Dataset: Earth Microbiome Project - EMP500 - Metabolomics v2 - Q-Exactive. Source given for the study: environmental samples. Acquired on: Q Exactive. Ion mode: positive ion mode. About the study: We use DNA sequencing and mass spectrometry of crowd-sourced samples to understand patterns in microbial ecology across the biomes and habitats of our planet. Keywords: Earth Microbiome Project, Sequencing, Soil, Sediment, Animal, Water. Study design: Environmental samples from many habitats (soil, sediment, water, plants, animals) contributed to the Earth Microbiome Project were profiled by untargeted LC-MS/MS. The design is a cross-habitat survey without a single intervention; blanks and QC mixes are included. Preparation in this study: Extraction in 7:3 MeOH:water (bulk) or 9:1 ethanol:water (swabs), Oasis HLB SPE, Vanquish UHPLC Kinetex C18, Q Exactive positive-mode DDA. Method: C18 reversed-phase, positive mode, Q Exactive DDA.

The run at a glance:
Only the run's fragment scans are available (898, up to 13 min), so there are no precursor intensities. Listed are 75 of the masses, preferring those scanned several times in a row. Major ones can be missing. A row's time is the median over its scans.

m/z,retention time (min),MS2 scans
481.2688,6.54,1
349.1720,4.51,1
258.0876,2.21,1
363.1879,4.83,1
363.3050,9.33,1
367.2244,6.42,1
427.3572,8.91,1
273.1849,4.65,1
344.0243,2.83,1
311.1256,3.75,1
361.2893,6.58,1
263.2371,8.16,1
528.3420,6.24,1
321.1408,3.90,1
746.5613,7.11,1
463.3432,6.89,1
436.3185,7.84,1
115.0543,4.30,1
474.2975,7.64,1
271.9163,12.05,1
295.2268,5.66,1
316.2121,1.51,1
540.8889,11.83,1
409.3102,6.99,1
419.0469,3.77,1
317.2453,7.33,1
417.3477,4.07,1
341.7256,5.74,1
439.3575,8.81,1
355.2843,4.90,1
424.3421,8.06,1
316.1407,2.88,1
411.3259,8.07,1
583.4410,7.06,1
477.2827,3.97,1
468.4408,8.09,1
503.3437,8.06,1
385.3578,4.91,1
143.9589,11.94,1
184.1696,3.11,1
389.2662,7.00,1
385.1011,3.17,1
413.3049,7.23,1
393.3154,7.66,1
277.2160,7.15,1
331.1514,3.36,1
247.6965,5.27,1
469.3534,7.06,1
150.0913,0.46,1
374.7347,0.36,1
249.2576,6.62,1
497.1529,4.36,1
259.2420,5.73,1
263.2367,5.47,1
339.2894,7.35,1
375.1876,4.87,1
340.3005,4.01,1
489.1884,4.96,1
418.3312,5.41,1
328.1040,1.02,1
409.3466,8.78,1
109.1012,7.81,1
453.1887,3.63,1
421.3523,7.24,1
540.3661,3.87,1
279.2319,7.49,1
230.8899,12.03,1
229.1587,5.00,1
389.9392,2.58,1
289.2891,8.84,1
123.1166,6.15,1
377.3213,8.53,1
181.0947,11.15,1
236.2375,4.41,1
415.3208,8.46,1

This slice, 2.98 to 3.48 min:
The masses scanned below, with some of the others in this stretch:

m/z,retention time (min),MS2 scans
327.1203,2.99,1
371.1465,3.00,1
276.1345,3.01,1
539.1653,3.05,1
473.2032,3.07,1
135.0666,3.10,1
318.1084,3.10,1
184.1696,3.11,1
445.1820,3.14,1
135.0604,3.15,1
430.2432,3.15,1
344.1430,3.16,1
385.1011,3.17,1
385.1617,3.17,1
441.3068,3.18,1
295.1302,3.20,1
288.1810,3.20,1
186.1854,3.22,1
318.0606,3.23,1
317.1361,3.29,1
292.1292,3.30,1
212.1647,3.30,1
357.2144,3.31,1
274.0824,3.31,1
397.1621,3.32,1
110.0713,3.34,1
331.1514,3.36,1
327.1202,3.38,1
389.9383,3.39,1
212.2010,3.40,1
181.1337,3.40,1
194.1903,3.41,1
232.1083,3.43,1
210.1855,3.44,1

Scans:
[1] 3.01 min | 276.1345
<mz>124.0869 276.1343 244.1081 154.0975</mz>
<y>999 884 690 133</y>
C14H18N3O3+; most likely C14H17N3O3 as [M+H]+. No structure assigned. (p = 0.94). Likely class: Benzodioxoles.
Peaks: 124.0869: C6H10N3+ | 154.0975: C7H12N3O+ | 244.1081: C13H14N3O2+ loss of CH4O | 276.1343: C14H18N3O3+ (precursor)

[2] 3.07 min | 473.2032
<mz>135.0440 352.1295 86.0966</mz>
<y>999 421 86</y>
Fragments with one fitting formula: 86.0966 C5H12N+. Tentative formulas, best first: C23H29N4O7+ 0.35. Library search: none.

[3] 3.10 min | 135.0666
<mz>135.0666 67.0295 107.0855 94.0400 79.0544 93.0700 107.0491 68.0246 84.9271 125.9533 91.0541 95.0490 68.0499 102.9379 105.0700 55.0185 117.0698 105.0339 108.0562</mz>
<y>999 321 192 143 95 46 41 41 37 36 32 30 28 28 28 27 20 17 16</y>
Ion formula C6H7N4+; adduct and structure open. This scan alone may not settle the call. (p = 0.93).
Peaks: 67.0295: C3H3N2+ loss of C3H4N2 | 68.0499: C4H6N+ loss of C2HN3 | 94.0400: C4H4N3+ loss of C2H3N | 108.0562: C5H6N3+ loss of HCN | 135.0666: C6H7N4+ (precursor)

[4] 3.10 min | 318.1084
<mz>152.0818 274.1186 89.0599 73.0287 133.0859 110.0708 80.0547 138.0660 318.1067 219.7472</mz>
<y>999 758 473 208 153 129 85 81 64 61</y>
Best formula C15H15N3O5 as [M+H]+; not identified further.
Peaks: 73.0287: C3H5O2+ | 89.0599: C4H9O2+ | 110.0708: C5H8N3+ | 138.0660: C6H8N3O+ | 152.0818: C7H10N3O+ | 274.1186: C14H16N3O3+ loss of CO2 | 318.1067: C15H16N3O5+ (precursor)

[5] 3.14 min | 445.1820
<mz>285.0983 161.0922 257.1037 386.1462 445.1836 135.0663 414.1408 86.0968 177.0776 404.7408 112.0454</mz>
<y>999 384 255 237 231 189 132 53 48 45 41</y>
Neutral losses: CH5N to 414.1408. Fragments with one fitting formula: 161.0922 C6H13N2O3+, 135.0663 C6H7N4+, 86.0968 C5H12N+. No formula scored well. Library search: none.

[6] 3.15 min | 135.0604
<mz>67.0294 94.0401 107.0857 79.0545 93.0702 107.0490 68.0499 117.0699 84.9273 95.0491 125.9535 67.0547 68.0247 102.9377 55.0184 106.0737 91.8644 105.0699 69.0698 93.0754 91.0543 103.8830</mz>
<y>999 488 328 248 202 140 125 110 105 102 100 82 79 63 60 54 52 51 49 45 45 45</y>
No formula scored well. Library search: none.

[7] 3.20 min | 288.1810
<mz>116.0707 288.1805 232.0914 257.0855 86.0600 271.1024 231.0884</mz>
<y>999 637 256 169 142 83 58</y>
Fragments with one fitting formula: 116.0707 C5H10NO2+, 86.0600 C4H8NO+. Tentative formulas, best first: C14H26NO5+ 0.19. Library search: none.

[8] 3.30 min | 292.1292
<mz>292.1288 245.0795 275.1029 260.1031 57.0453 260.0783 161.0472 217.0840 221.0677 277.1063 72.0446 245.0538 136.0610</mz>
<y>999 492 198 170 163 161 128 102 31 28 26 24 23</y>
C14H18N3O4+; most likely C14H17N3O4 as [M+H]+. No structure assigned. (p = 0.84).
Peaks: 57.0453: C2H5N2+ | 72.0446: C3H6NO+ | 136.0610: C4H10NO4+ | 161.0472: C9H7NO2+• | 217.0840: C11H11N3O2+• | 245.0795: C12H11N3O3+• | 260.0783: C13H12N2O4+• | 260.1031: C13H14N3O3+ loss of CH4O | 275.1029: C14H15N2O4+ loss of NH3 | 292.1288: C14H18N3O4+ (precursor)

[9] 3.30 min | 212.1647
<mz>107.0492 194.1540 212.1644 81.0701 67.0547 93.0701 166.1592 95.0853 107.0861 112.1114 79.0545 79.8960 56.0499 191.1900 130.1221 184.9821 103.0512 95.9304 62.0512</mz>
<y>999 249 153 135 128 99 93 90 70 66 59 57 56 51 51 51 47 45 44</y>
Ion formula C12H22NO2+; adduct and structure open. (p = 1.00).
Peaks: 56.0499: C3H6N+ | 67.0547: C5H7+ | 79.0545: C6H7+ | 81.0701: C6H9+ | 93.0701: C7H9+ | 95.0853: C7H11+ | 107.0492: C7H7O+ | 107.0861: C8H11+ | 112.1114: C7H14N+ | 130.1221: C7H16NO+ loss of C5H6O | 166.1592: C11H20N+ loss of CH2O2 | 194.1540: C12H20NO+ loss of H2O | 212.1644: C12H22NO2+ (precursor)

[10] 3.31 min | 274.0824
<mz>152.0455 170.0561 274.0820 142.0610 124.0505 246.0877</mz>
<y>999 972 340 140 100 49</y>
C13H12N3O4+; most likely C13H11N3O4 as [M+H]+. No structure assigned. (p = 0.99). Likely class: Benzodioxoles.
Peaks: 124.0505: C5H6N3O+ | 142.0610: C5H8N3O2+ | 152.0455: C6H6N3O2+ | 170.0561: C6H8N3O3+ | 246.0877: C12H12N3O3+ loss of CO | 274.0820: C13H12N3O4+ (precursor)

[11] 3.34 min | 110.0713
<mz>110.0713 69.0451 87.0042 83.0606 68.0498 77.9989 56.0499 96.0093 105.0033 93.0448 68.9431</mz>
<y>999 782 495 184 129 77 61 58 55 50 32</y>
Ion formula C5H8N3+; adduct and structure open. Possibly formed in the source. (p = 0.95).
Peaks: 56.0499: C3H6N+ loss of C2H2N2 | 68.0498: C4H6N+ loss of CH2N2 | 69.0451: C3H5N2+ loss of C2H3N | 83.0606: C4H7N2+ loss of HCN | 93.0448: C5H5N2+ loss of NH3 | 110.0713: C5H8N3+ (precursor)

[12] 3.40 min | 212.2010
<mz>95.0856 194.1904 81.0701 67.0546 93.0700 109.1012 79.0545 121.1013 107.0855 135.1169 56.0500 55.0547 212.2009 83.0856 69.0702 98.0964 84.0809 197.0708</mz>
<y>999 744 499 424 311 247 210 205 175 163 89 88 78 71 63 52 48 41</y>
C13H26NO+; most likely C13H25NO as [M+H]+. No structure assigned. (p = 0.92).
Peaks: 55.0547: C4H7+ | 56.0500: C3H6N+ | 67.0546: C5H7+ | 69.0702: C5H9+ | 79.0545: C6H7+ | 81.0701: C6H9+ | 83.0856: C6H11+ | 84.0809: C5H10N+ | 93.0700: C7H9+ | 95.0856: C7H11+ | 98.0964: C6H12N+ | 107.0855: C8H11+ | 109.1012: C8H13+ | 135.1169: C10H15+ | 194.1904: C13H24N+ loss of H2O | 212.2009: C13H26NO+ (precursor)

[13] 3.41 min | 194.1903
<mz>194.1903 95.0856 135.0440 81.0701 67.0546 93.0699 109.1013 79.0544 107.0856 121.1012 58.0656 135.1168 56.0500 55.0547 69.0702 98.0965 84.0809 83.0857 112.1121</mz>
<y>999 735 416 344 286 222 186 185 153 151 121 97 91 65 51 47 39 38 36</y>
Elutes with scan 12, and the two masses fit one molecule, C13H25NO, as [M+H]+ there and [M+H-H2O]+ here. That would make the ion C13H24N+.
Peaks: 55.0547: C4H7+ | 56.0500: C3H6N+ | 58.0656: C3H8N+ | 67.0546: C5H7+ | 69.0702: C5H9+ | 79.0544: C6H7+ | 81.0701: C6H9+ | 83.0857: C6H11+ | 84.0809: C5H10N+ | 93.0699: C7H9+ | 95.0856: C7H11+ loss of C6H13N | 98.0965: C6H12N+ loss of C7H12 | 107.0856: C8H11+ loss of C5H13N | 109.1013: C8H13+ loss of C5H11N | 112.1121: C7H14N+ loss of C6H10 | 135.1168: C10H15+ loss of C3H9N | 194.1903: C13H24N+ (precursor)

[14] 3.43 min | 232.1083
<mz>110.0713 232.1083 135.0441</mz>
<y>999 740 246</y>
C12H14N3O2+; most likely C12H13N3O2 as [M+H]+. No structure assigned. (p = 0.98). Likely class: Benzodioxoles.
Peaks: 110.0713: C5H8N3+ | 135.0441: C8H7O2+ loss of C4H7N3 | 232.1083: C12H14N3O2+ (precursor)
Ranked candidates for C12H13N3O2 [M+H]+: Preclathridine A, Cn1cc(Cc2ccc3c(c2)OCO3)nc1N: 0.22 | 4-(1,3-benzodioxol-5-ylmethyl)-5-methyl-1H-imidazol-2-amine, Cc1[nH]c(N)nc1Cc1ccc2c(c1)OCO2: 0.22 | something else: 0.56

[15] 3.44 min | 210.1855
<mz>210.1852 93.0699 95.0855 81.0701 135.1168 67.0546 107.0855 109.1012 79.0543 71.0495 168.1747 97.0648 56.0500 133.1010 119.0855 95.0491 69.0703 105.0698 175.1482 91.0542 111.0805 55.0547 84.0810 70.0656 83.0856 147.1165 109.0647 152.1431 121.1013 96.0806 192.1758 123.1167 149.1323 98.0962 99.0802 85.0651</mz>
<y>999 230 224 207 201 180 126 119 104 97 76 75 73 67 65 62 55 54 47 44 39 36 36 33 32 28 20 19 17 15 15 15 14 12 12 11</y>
C13H24NO+; most likely C13H23NO as [M+H]+. No structure assigned. (p = 0.78).
Peaks: 55.0547: C4H7+ | 56.0500: C3H6N+ | 67.0546: C5H7+ | 69.0703: C5H9+ | 70.0656: C4H8N+ | 71.0495: C4H7O+ | 79.0543: C6H7+ | 81.0701: C6H9+ | 83.0856: C6H11+ | 84.0810: C5H10N+ | 85.0651: C5H9O+ | 91.0542: C7H7+ | 93.0699: C7H9+ | 95.0491: C6H7O+ | 95.0855: C7H11+ | 96.0806: C6H10N+ | 97.0648: C6H9O+ | 98.0962: C6H12N+ | 99.0802: C6H11O+ | 105.0698: C8H9+ | 107.0855: C8H11+ | 109.0647: C7H9O+ | 109.1012: C8H13+ | 111.0805: C7H11O+ loss of C6H13N | 123.1167: C9H15+ loss of C4H9NO | 133.1010: C10H13+ | 135.1168: C10H15+ loss of C3H9NO | 147.1165: C11H15+ | 149.1323: C11H17+ loss of C2H7NO | 152.1431: C10H18N+ loss of C3H6O | 168.1747: C11H22N+ loss of C2H2O | 175.1482: C13H19+ loss of H2O + NH3 | 210.1852: C13H24NO+ (precursor)

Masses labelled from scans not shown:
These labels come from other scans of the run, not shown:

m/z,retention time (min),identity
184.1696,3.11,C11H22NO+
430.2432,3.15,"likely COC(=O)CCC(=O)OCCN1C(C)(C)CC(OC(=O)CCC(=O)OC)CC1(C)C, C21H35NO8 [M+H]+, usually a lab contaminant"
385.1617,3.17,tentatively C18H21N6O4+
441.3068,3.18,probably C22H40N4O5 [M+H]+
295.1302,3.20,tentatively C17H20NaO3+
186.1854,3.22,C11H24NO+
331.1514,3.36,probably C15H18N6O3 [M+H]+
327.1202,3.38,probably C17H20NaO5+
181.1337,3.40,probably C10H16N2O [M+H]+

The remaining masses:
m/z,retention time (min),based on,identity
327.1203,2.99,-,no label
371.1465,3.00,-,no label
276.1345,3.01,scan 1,probably C14H17N3O3 [M+H]+
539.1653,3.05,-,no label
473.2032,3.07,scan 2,no label
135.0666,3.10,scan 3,probably C6H7N4+
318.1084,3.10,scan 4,probably C15H15N3O5 [M+H]+
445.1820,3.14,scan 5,no label
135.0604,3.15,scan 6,no label
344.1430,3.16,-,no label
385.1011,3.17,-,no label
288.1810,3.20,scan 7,no label
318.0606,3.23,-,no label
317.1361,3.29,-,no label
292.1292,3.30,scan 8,probably C14H17N3O4 [M+H]+
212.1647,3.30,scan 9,C12H22NO2+
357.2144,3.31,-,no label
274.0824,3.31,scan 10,probably C13H11N3O4 [M+H]+
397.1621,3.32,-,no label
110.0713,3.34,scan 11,probably C5H8N3+
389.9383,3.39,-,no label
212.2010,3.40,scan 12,probably C13H25NO [M+H]+
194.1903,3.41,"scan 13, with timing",probably [M+H-H2O]+ of the molecule that gives 212.2010 (C13H25NO)
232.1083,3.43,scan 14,probably C12H13N3O2 [M+H]+
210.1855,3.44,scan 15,probably C13H23NO [M+H]+

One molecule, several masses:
- At 3.40 min, 2 masses probably come from one molecule, C13H25NO: 212.2010 [M+H]+ and 194.1903 [M+H-H2O]+.